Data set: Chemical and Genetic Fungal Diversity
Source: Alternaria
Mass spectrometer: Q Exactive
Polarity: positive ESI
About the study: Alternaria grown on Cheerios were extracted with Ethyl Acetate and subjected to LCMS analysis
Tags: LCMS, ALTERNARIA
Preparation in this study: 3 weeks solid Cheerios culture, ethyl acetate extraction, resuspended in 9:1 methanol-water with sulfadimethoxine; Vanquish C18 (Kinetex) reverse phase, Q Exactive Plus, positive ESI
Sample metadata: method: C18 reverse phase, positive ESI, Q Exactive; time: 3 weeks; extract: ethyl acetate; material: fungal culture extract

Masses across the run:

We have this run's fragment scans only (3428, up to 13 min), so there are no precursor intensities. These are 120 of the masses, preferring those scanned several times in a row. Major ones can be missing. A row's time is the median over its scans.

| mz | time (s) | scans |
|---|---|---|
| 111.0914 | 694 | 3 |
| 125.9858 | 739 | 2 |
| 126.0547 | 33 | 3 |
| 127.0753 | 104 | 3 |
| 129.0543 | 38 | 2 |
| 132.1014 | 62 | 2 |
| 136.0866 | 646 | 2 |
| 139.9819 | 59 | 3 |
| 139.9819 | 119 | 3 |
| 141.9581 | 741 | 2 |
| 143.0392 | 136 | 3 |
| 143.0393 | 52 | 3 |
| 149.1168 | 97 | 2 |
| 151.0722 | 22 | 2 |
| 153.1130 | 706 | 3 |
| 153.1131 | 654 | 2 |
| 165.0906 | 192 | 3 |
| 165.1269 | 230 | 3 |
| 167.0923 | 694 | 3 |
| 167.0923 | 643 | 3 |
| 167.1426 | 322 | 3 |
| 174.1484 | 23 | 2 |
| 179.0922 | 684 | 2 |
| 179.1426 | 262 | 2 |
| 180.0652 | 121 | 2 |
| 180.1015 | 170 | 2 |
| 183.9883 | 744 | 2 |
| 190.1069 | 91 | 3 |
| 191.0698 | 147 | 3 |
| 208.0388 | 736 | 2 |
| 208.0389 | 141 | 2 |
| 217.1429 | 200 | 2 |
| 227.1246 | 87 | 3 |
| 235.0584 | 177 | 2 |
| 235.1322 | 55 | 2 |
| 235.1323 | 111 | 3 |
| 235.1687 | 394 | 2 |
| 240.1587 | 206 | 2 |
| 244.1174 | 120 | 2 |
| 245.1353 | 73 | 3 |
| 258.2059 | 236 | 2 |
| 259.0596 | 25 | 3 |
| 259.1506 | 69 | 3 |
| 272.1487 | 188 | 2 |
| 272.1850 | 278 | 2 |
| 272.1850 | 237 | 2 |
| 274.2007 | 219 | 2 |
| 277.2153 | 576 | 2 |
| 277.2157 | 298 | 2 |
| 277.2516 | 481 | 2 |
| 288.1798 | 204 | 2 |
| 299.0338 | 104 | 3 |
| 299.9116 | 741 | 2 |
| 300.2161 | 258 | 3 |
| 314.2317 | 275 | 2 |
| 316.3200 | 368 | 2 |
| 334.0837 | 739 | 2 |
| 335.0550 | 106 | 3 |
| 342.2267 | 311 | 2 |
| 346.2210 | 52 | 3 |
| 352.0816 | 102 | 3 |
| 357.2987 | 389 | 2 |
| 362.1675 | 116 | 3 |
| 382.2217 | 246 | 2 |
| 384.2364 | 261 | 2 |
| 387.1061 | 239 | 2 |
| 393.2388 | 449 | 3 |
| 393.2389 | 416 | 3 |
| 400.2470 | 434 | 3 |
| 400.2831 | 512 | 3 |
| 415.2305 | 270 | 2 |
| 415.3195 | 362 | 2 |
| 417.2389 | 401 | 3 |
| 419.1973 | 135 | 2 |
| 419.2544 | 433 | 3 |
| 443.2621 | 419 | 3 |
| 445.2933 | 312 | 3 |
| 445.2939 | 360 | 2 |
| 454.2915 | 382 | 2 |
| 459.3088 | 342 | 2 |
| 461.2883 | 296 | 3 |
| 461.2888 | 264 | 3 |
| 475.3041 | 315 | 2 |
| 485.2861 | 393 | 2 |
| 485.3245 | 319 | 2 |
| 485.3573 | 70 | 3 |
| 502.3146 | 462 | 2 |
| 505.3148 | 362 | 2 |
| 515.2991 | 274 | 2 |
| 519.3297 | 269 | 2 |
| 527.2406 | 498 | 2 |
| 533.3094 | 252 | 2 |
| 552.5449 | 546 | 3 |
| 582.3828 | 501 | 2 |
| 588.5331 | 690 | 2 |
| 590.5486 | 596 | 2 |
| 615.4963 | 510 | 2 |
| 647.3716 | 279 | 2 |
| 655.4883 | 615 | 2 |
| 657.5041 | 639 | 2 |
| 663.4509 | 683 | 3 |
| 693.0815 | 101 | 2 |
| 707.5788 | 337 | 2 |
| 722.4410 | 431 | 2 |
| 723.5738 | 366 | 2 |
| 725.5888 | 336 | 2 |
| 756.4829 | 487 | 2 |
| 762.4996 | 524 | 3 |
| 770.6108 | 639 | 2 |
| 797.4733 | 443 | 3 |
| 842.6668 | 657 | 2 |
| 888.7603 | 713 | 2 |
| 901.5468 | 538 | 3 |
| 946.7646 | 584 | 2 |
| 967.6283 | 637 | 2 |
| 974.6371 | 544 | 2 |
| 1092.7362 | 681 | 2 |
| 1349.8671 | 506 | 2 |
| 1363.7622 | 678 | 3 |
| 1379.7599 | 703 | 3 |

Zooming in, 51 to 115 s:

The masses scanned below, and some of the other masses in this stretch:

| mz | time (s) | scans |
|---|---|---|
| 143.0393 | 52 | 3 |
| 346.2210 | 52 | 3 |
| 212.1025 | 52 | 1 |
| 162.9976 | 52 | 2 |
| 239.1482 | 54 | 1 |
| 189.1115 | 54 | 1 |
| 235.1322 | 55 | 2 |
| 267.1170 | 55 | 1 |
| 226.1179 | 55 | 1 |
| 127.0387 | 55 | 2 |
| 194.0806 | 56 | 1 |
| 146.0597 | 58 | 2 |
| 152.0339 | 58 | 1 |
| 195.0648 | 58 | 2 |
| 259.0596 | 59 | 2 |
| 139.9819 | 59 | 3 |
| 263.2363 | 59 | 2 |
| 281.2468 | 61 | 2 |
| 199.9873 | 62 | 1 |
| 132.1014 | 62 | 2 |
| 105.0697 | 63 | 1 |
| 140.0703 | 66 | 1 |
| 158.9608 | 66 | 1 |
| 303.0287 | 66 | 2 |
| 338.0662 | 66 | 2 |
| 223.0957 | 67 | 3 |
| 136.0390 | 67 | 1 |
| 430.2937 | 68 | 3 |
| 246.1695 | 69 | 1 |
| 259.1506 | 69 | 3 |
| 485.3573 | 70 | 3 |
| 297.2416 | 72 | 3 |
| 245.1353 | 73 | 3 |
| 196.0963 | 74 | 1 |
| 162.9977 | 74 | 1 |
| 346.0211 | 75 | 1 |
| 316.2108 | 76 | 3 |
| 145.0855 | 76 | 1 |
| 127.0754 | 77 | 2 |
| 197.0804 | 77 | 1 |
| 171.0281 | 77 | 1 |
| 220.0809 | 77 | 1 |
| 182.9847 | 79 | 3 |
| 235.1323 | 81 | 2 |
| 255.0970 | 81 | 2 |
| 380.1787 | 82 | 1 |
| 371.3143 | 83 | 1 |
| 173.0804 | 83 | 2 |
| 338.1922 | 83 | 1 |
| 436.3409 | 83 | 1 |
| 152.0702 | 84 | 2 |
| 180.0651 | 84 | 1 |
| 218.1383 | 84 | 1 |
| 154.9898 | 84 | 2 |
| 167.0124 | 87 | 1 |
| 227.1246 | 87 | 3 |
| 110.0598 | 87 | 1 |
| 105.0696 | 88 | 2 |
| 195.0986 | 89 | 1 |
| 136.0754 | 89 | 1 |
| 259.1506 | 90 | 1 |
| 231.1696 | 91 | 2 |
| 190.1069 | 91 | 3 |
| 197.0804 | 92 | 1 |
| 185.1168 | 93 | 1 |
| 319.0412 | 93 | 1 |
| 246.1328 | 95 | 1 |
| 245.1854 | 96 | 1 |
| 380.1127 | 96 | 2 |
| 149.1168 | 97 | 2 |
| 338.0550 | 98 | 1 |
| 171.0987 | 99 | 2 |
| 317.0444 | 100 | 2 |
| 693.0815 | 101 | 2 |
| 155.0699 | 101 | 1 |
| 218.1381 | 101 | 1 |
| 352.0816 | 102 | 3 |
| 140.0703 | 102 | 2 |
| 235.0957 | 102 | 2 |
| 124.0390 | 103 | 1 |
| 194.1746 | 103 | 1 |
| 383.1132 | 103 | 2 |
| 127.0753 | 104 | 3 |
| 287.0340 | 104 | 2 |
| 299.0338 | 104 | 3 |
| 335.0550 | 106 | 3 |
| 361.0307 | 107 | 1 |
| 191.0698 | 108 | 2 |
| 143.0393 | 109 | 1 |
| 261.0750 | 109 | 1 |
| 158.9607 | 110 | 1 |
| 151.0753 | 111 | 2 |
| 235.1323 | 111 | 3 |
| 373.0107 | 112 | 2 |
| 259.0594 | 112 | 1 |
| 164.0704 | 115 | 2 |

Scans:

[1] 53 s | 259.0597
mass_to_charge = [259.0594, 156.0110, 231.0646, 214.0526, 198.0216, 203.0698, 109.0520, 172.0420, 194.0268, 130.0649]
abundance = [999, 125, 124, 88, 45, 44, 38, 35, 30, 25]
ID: Mass differences fit CO to 231.0646. Tentative composition C14H11O5+.

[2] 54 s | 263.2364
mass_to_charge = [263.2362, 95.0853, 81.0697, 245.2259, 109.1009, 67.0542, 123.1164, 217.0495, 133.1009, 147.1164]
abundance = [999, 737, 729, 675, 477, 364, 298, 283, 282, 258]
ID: The ion is C18H31O+.

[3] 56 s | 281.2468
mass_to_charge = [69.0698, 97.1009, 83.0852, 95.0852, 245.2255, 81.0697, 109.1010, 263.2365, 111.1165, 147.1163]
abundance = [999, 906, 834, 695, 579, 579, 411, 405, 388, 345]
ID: The ion is C18H33O2+.

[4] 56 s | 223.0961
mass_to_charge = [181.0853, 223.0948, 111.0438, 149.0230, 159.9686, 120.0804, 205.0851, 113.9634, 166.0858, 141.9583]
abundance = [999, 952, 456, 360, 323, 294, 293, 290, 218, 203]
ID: Mass differences fit H2O to 205.0851, C2H2O to 181.0853. Small ions: 111.0438 C6H7O2+. Candidate ion formulas, none certain: C12H15O4+ 0.86. Top candidate: [M+H]+ of C12H14O4.

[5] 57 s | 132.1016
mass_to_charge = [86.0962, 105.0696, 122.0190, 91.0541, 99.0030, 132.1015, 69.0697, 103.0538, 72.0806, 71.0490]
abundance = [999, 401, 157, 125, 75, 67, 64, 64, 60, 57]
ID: Fragment formulas: 86.0962 C5H12N+, 72.0806 C4H10N+, 71.0490 C4H7O+, 69.0697 C5H9+. Likely formula C6H13NO2 ([M+H]+, ion C6H14NO2+). Class: Carboxylic acids and derivatives.
Ranked candidates for C6H13NO2 [M+H]+:
  15% Leucine, CC(C)CC(N)C(=O)O
  4% Isoleucine, CCC(C)C(N)C(=O)O
  4% Norleucine, CCCCC(N)C(=O)O
  77% not listed

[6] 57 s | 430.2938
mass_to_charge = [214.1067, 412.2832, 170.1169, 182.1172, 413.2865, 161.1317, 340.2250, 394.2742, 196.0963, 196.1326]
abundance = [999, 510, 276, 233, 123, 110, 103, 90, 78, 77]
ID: [M+H]+ of C26H39NO4; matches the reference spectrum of CCC(C)c1c(O)c(C(=O)C2C3C(C)CC(C)CC3C=CC2C2(C)OC2C)c(O)n1C.

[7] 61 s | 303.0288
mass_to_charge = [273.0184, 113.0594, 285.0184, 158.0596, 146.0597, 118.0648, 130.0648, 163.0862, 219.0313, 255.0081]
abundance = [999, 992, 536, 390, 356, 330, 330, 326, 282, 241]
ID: Likely formula C12H12Cl2N2O3 ([M+H]+, ion C12H13Cl2N2O3+).

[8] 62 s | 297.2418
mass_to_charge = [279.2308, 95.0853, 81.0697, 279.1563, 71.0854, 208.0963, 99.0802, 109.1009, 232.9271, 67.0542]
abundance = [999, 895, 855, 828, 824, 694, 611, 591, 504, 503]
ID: Peaks explained: 279.2308 C18H31O2+, 109.1009 C8H13+, 99.0802 C6H11O+, 95.0853 C7H11+, 81.0697 C6H9+, 71.0854 C5H11+. The ion is C18H33O3+.

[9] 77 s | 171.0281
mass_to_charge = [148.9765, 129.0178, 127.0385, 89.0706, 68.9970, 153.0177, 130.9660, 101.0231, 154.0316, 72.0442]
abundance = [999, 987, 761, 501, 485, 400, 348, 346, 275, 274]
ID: Mass differences fit H2O to 153.0177, C2H2O to 129.0178, CO2 to 127.0385. Likely formula C7H6O5 ([M+H]+, ion C7H7O5+).

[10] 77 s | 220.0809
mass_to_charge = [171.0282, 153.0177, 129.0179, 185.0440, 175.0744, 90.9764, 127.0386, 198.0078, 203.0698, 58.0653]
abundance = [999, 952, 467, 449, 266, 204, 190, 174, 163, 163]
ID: Assigned product ions: 185.0440 C8H9O5+, 171.0282 C7H7O5+, 153.0177 C7H5O4+, 129.0179 C5H5O4+, 127.0386 C6H7O3+. Likely formula C8H10O6 ([M+NH4]+, ion C8H14NO6+).

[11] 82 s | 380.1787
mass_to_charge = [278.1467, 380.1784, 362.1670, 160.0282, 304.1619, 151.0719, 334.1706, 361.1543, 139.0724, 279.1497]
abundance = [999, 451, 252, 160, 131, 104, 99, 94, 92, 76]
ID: Likely formula C16H27N3O6 ([M+Na]+, ion C16H27N3NaO6+). This ion alone may not settle the call.

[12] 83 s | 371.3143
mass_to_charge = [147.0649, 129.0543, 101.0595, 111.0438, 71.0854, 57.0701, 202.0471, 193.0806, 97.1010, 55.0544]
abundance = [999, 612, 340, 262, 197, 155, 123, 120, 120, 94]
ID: Formula C22H42O4, ion [M+H]+. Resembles Di(2-ethylhexyl) adipate (CCC(CCCC)COC(=O)CCCCC(=O)OCC(CC)CCCC) but not peak for peak; possibly an isomer.

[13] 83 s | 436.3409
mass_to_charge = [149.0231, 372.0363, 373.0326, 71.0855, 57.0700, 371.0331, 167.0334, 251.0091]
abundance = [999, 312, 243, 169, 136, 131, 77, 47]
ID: Likely formula C26H42O4 ([M+NH4]+, ion C26H46NO4+).

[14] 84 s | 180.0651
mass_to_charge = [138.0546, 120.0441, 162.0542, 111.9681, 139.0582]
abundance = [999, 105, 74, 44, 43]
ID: Likely formula C9H9NO3 ([M+H]+, ion C9H10NO3+).

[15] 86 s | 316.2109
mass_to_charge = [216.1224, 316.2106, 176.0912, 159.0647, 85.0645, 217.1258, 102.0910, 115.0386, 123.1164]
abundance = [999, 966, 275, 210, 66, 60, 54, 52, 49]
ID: Tentatively COC(=O)CCC(=O)OCCN1C(C)(C)CC(O)CC1(C)C (C16H29NO5, [M+H]+).
Ranked candidates for C16H29NO5 [M+H]+:
  66% COC(=O)CCC(=O)OCCN1C(C)(C)CC(O)CC1(C)C
  6% C=C(CC(=O)OC)OOCCN1C(C)(C)CC(O)CC1(C)C
  3% COC(=O)CCC(=O)OCCN1C(C)(C)CCC(O)C1(C)C
  25% not listed

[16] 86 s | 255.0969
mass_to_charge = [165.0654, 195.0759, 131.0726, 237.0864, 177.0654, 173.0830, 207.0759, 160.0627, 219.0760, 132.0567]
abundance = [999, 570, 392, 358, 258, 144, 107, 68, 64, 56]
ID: The ion is C11H15N2O5+. Class: Benzene and substituted derivatives.

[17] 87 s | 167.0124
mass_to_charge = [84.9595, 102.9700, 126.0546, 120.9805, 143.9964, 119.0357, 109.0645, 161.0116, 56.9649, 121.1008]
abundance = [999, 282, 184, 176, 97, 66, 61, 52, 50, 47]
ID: Probably not a sample metabolite as such: calcium adduct ion, CaC5H7N2O2+.

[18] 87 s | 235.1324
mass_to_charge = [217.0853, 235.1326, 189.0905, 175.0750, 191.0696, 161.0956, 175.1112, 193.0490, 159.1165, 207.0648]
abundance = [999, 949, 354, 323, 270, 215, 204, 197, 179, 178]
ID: Mass differences fit C2H6O to 189.0905, C2H4O2 to 175.1112. The ion is C14H19O3+. Class: Pyrans.
Ranked candidates for C14H18O3 [M+H]+:
  11% Phomenin B, CC=C(C)C=C(C)c1cc(OC)c(C)c(=O)o1
  7% CC=C(C)C=C(C)c1oc(=O)cc(OC)c1C
  82% not listed

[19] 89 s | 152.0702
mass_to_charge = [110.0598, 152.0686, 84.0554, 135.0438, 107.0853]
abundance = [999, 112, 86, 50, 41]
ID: Mass differences fit C2H2O to 110.0598. Peaks explained: 135.0438 C8H7O2+, 110.0598 C6H8NO+. Tentatively Acetaminophen, CC(=O)Nc1ccc(O)cc1 (C8H9NO2, [M+H]+).
Ranked candidates for C8H9NO2 [M+H]+:
  51% Acetaminophen, CC(=O)Nc1ccc(O)cc1
  13% 3-Acetamidophenol, CC(=O)Nc1cccc(O)c1
  3% N-(6-oxocyclohexa-1,4-dien-1-yl)acetamide, CC(=O)NC1=CCC=CC1=O
  33% not listed

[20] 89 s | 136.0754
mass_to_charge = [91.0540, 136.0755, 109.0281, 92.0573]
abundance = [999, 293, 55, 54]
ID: The ion is C8H10NO+. Class: Benzene and substituted derivatives.

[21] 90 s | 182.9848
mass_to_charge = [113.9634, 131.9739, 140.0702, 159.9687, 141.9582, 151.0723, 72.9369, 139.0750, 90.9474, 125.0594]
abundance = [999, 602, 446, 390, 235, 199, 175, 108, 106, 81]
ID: Probably not a sample metabolite as such: iron adduct ion, FeC5H7N2O2+. A better scan would help confirm this.

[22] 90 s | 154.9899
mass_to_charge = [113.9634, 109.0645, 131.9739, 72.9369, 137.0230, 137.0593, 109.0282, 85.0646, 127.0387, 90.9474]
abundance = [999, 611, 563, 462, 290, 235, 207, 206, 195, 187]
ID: Probably not a sample metabolite as such: iron adduct ion, FeC4H7N2O+.

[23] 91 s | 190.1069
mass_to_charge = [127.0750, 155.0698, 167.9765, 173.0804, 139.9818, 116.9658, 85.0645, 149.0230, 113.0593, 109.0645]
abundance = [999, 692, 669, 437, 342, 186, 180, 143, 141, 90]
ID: Likely formula C8H12O4 ([M+NH4]+, ion C8H16NO4+).

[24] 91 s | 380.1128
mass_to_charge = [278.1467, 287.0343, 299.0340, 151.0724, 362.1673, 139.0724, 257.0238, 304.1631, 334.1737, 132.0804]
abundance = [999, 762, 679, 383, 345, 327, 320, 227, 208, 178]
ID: Small ions: 132.0804 C9H10N+.

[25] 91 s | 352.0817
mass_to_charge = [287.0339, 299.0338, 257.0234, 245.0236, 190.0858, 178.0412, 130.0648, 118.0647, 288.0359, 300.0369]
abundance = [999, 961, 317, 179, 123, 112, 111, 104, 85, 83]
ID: Tentatively CC(=O)Nc1ccc(C(O)C(CO)NC(=O)C(Cl)Cl)cc1 (C13H16Cl2N2O4, [M+NH4]+).
Ranked candidates for C13H16Cl2N2O4 [M+NH4]+:
  67% CC(=O)Nc1ccc(C(O)C(CO)NC(=O)C(Cl)Cl)cc1
  3% CC(=O)Nc1cccc(C(O)C(CO)NC(=O)C(Cl)Cl)c1 (in silico)
  30% not listed

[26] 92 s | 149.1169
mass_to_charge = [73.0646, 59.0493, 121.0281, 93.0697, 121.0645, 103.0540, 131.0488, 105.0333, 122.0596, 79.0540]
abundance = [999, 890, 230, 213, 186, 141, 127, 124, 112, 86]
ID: Likely formula C7H16O3 ([M+H]+, ion C7H17O3+).

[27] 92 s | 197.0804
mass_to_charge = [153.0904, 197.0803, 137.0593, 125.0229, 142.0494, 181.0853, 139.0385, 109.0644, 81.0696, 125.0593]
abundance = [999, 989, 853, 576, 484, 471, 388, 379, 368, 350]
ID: The ion is C10H13O4+.

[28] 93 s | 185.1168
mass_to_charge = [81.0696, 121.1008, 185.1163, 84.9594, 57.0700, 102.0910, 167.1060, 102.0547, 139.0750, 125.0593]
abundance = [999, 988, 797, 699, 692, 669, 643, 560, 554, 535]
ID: Peaks explained: 81.0696 C6H9+, 57.0700 C4H9+. Likely formula C10H16O3 ([M+H]+, ion C10H17O3+).

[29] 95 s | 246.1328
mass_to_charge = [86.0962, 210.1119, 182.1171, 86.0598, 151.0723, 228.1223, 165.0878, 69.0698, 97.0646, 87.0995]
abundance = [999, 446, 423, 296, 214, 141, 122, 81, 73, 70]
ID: Likely formula C11H19NO5 ([M+H]+, ion C11H20NO5+).

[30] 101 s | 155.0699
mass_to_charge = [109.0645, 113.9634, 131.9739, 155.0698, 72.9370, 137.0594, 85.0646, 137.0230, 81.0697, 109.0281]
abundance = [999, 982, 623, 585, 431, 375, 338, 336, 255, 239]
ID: Mass differences fit H2O to 137.0594, CH2O2 to 109.0645, C2H6O to 109.0281, C2H2O3 to 81.0697. Fragment formulas: 137.0594 C8H9O2+, 109.0645 C7H9O+, 85.0646 C5H9O+. Likely formula C8H10O3 ([M+H]+, ion C8H11O3+).

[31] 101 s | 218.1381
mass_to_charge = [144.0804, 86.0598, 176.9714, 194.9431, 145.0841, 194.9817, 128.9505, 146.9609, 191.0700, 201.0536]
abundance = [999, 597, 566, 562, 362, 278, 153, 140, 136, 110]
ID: The ion is C10H20NO4+. Much of the strong signal is not assigned to this ion.

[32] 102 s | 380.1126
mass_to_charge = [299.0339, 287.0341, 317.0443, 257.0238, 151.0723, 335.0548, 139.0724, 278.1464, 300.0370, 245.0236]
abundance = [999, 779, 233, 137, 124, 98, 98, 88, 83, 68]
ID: No confident match or formula.

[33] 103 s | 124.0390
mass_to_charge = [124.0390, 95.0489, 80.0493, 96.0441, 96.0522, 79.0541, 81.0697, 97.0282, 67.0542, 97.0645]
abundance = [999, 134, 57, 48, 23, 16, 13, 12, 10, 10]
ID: Mass differences fit CO to 96.0441, CO2 to 80.0493. Likely formula C6H5NO2 ([M+H]+, ion C6H6NO2+).

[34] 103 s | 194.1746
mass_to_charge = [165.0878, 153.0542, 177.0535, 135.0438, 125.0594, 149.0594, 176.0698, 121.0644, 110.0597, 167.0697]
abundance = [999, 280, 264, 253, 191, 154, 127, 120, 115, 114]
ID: Unassigned.

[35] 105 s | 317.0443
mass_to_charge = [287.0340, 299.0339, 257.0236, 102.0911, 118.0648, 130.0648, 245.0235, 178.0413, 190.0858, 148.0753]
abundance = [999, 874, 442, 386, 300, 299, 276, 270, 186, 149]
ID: This mass peaks at the same time as that of scan 25, and the two masses fit one molecule, C13H16Cl2N2O4, as [M+NH4]+ there and [M+H-H2O]+ here. So this ion is probably C13H15Cl2N2O3+.

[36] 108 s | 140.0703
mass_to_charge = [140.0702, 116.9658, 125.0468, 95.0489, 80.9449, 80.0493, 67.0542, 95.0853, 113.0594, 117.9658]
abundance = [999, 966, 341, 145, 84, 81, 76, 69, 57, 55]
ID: Mass differences fit CH3NO to 95.0489. Assigned product ions: 95.0489 C6H7O+, 80.0493 C5H6N+, 67.0542 C5H7+. Likely formula C7H9NO2 ([M+H]+, ion C7H10NO2+).

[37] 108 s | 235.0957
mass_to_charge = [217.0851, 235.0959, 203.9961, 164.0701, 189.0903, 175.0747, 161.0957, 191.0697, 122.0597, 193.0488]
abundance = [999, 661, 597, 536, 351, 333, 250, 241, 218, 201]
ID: Mass differences fit H2O to 217.0851, CH2O2 to 189.0903, C2H4O2 to 175.0747, C2H2O3 to 161.0957. Fragments: 217.0851 C13H13O3+, 189.0903 C12H13O2+, 175.0747 C11H11O2+. Likely formula C13H14O4 ([M+H]+, ion C13H15O4+).

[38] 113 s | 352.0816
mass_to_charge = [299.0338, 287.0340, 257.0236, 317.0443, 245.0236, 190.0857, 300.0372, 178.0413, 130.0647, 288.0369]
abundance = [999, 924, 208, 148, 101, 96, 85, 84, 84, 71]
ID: Mass differences fit H2O + NH3 to 317.0443. Fragments: 299.0338 C13H13Cl2N2O2+, 287.0340 C12H13Cl2N2O2+, 257.0236 C11H11Cl2N2O+. Tentatively CC(=O)Nc1ccc(C(O)C(CO)NC(=O)C(Cl)Cl)cc1 (C13H16Cl2N2O4, [M+NH4]+).
Ranked candidates for C13H16Cl2N2O4 [M+NH4]+:
  67% CC(=O)Nc1ccc(C(O)C(CO)NC(=O)C(Cl)Cl)cc1
  3% CC(=O)Nc1cccc(C(O)C(CO)NC(=O)C(Cl)Cl)c1 (in silico)
  30% not listed

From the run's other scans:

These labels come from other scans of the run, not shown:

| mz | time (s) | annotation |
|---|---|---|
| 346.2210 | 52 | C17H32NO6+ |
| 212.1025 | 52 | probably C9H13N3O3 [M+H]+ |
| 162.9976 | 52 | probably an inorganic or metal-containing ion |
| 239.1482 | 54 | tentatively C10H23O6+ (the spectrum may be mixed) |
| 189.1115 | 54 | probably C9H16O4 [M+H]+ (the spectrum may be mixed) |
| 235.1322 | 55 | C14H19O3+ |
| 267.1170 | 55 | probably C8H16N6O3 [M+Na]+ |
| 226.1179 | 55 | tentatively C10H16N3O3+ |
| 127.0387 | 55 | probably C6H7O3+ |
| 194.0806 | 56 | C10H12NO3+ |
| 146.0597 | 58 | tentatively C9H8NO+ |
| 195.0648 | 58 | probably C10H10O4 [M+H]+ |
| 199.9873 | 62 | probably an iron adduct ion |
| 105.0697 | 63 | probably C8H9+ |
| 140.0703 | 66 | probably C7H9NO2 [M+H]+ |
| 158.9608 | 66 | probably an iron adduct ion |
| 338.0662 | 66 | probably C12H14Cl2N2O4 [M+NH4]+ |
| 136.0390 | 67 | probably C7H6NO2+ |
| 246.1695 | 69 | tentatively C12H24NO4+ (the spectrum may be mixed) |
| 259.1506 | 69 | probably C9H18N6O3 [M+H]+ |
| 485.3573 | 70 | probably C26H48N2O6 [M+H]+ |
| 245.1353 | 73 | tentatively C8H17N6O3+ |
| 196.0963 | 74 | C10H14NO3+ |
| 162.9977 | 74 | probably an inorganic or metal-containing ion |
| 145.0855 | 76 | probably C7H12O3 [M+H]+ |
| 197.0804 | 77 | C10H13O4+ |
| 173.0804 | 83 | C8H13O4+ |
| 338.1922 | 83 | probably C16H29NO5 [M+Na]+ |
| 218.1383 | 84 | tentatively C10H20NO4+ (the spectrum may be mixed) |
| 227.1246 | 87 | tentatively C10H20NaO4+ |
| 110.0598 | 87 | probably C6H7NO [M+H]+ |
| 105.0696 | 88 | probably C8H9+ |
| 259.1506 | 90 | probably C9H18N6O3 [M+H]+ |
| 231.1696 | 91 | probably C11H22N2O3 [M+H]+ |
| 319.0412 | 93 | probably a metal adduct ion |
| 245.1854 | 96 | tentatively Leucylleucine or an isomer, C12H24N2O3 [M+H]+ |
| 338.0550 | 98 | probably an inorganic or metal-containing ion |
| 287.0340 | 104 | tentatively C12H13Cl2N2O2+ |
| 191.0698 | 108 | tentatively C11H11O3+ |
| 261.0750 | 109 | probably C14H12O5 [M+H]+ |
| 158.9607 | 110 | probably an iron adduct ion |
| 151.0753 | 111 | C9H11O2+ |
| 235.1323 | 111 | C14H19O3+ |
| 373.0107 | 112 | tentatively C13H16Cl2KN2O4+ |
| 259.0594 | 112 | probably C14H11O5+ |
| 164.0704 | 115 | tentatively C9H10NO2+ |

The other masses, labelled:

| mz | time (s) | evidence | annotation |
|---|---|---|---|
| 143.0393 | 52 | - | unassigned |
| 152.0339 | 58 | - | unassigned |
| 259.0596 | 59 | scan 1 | tentatively C14H11O5+ |
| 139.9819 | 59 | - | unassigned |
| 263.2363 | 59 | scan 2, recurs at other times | C18H31O+ (perhaps background, or a peak's tail) |
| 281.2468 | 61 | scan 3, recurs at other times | C18H33O2+ (perhaps background, or a peak's tail) |
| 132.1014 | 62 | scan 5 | probably C6H13NO2 [M+H]+ |
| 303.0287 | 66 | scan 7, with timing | probably [M+H-H2O]+ of the molecule that gives 338.0662 (C12H14Cl2N2O4) |
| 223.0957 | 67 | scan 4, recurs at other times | unassigned (perhaps background, or a peak's tail) |
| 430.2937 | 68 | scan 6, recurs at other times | putatively CCC(C)c1c(O)c(C(=O)C2C3C(C)CC(C)CC3C=CC2C2(C)OC2C)c(O)n1C, C26H39NO4 [M+H]+ (perhaps background, or a peak's tail) |
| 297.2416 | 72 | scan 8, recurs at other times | C18H33O3+ (perhaps background, or a peak's tail) |
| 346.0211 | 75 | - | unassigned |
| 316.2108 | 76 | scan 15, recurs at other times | tentatively COC(=O)CCC(=O)OCCN1C(C)(C)CC(O)CC1(C)C, C16H29NO5 [M+H]+, usually a lab contaminant (perhaps background, or a peak's tail) |
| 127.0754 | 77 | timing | probably [M+H-H2O]+ of the molecule that gives 145.0855 (C7H12O3) |
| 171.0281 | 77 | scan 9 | probably C7H6O5 [M+H]+ |
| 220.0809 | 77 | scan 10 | probably C8H10O6 [M+NH4]+ |
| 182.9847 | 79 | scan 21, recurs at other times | probably an iron adduct ion (perhaps background, or a peak's tail) |
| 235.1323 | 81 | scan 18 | C14H19O3+ |
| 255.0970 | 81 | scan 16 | C11H15N2O5+ |
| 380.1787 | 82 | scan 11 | probably C16H27N3O6 [M+Na]+ |
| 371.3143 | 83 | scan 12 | tentatively Di(2-ethylhexyl) adipate or an isomer, C22H42O4 [M+H]+, usually a lab contaminant |
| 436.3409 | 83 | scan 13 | probably C26H42O4 [M+NH4]+ |
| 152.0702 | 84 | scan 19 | tentatively Acetaminophen, C8H9NO2 [M+H]+ |
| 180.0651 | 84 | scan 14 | probably C9H9NO3 [M+H]+ |
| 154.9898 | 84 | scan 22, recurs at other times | probably an iron adduct ion (perhaps background, or a peak's tail) |
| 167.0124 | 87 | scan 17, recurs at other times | probably a calcium adduct ion (perhaps background, or a peak's tail) |
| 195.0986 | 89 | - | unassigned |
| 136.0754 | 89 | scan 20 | C8H10NO+ |
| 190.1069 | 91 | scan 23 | probably C8H12O4 [M+NH4]+ |
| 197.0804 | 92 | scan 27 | C10H13O4+ |
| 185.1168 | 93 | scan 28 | probably C10H16O3 [M+H]+ |
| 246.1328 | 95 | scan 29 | probably C11H19NO5 [M+H]+ |
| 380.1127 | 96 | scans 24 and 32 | unassigned |
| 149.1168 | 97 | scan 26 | probably C7H16O3 [M+H]+ |
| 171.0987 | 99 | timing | probably [M+Na]+ of the molecule that gives 149.1168 (C7H16O3) |
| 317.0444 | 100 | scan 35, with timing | probably [M+H-H2O]+ of the molecule that gives 352.0816 (tentatively CC(=O)Nc1ccc(C(O)C(CO)NC(=O)C(Cl)Cl)cc1) |
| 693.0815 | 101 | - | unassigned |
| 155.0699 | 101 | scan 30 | probably C8H10O3 [M+H]+ |
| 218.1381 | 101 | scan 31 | probably C10H20NO4+ (the spectrum may be mixed) |
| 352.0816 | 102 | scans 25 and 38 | tentatively CC(=O)Nc1ccc(C(O)C(CO)NC(=O)C(Cl)Cl)cc1, C13H16Cl2N2O4 [M+NH4]+ |
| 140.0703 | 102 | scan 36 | probably C7H9NO2 [M+H]+ |
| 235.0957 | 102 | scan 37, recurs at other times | probably C13H14O4 [M+H]+ (perhaps background, or a peak's tail) |
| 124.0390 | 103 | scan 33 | probably C6H5NO2 [M+H]+ |
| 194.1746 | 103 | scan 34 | unassigned |
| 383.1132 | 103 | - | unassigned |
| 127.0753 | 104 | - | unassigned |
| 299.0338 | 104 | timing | probably [M+H-2H2O]+ of the molecule that gives 352.0816 (tentatively CC(=O)Nc1ccc(C(O)C(CO)NC(=O)C(Cl)Cl)cc1) |
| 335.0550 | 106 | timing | probably [M+H]+ of the molecule that gives 352.0816 (tentatively CC(=O)Nc1ccc(C(O)C(CO)NC(=O)C(Cl)Cl)cc1) |
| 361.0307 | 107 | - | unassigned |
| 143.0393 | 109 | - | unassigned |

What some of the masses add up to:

- At 66 s, 2 masses probably come from one molecule, C12H14Cl2N2O4: 338.0662 [M+NH4]+ and 303.0287 [M+H-H2O]+.
- At 76 s, 2 masses probably come from one molecule, C7H12O3: 145.0855 [M+H]+ and 127.0754 [M+H-H2O]+.
- At 97 s, 2 masses probably come from one molecule, C7H16O3: 149.1168 [M+H]+ and 171.0987 [M+Na]+.
- At 102 s, 4 masses probably come from one molecule, tentatively CC(=O)Nc1ccc(C(O)C(CO)NC(=O)C(Cl)Cl)cc1 (C13H16Cl2N2O4): 352.0816 [M+NH4]+, 335.0550 [M+H]+, 317.0444 [M+H-H2O]+ and 299.0338 [M+H-2H2O]+.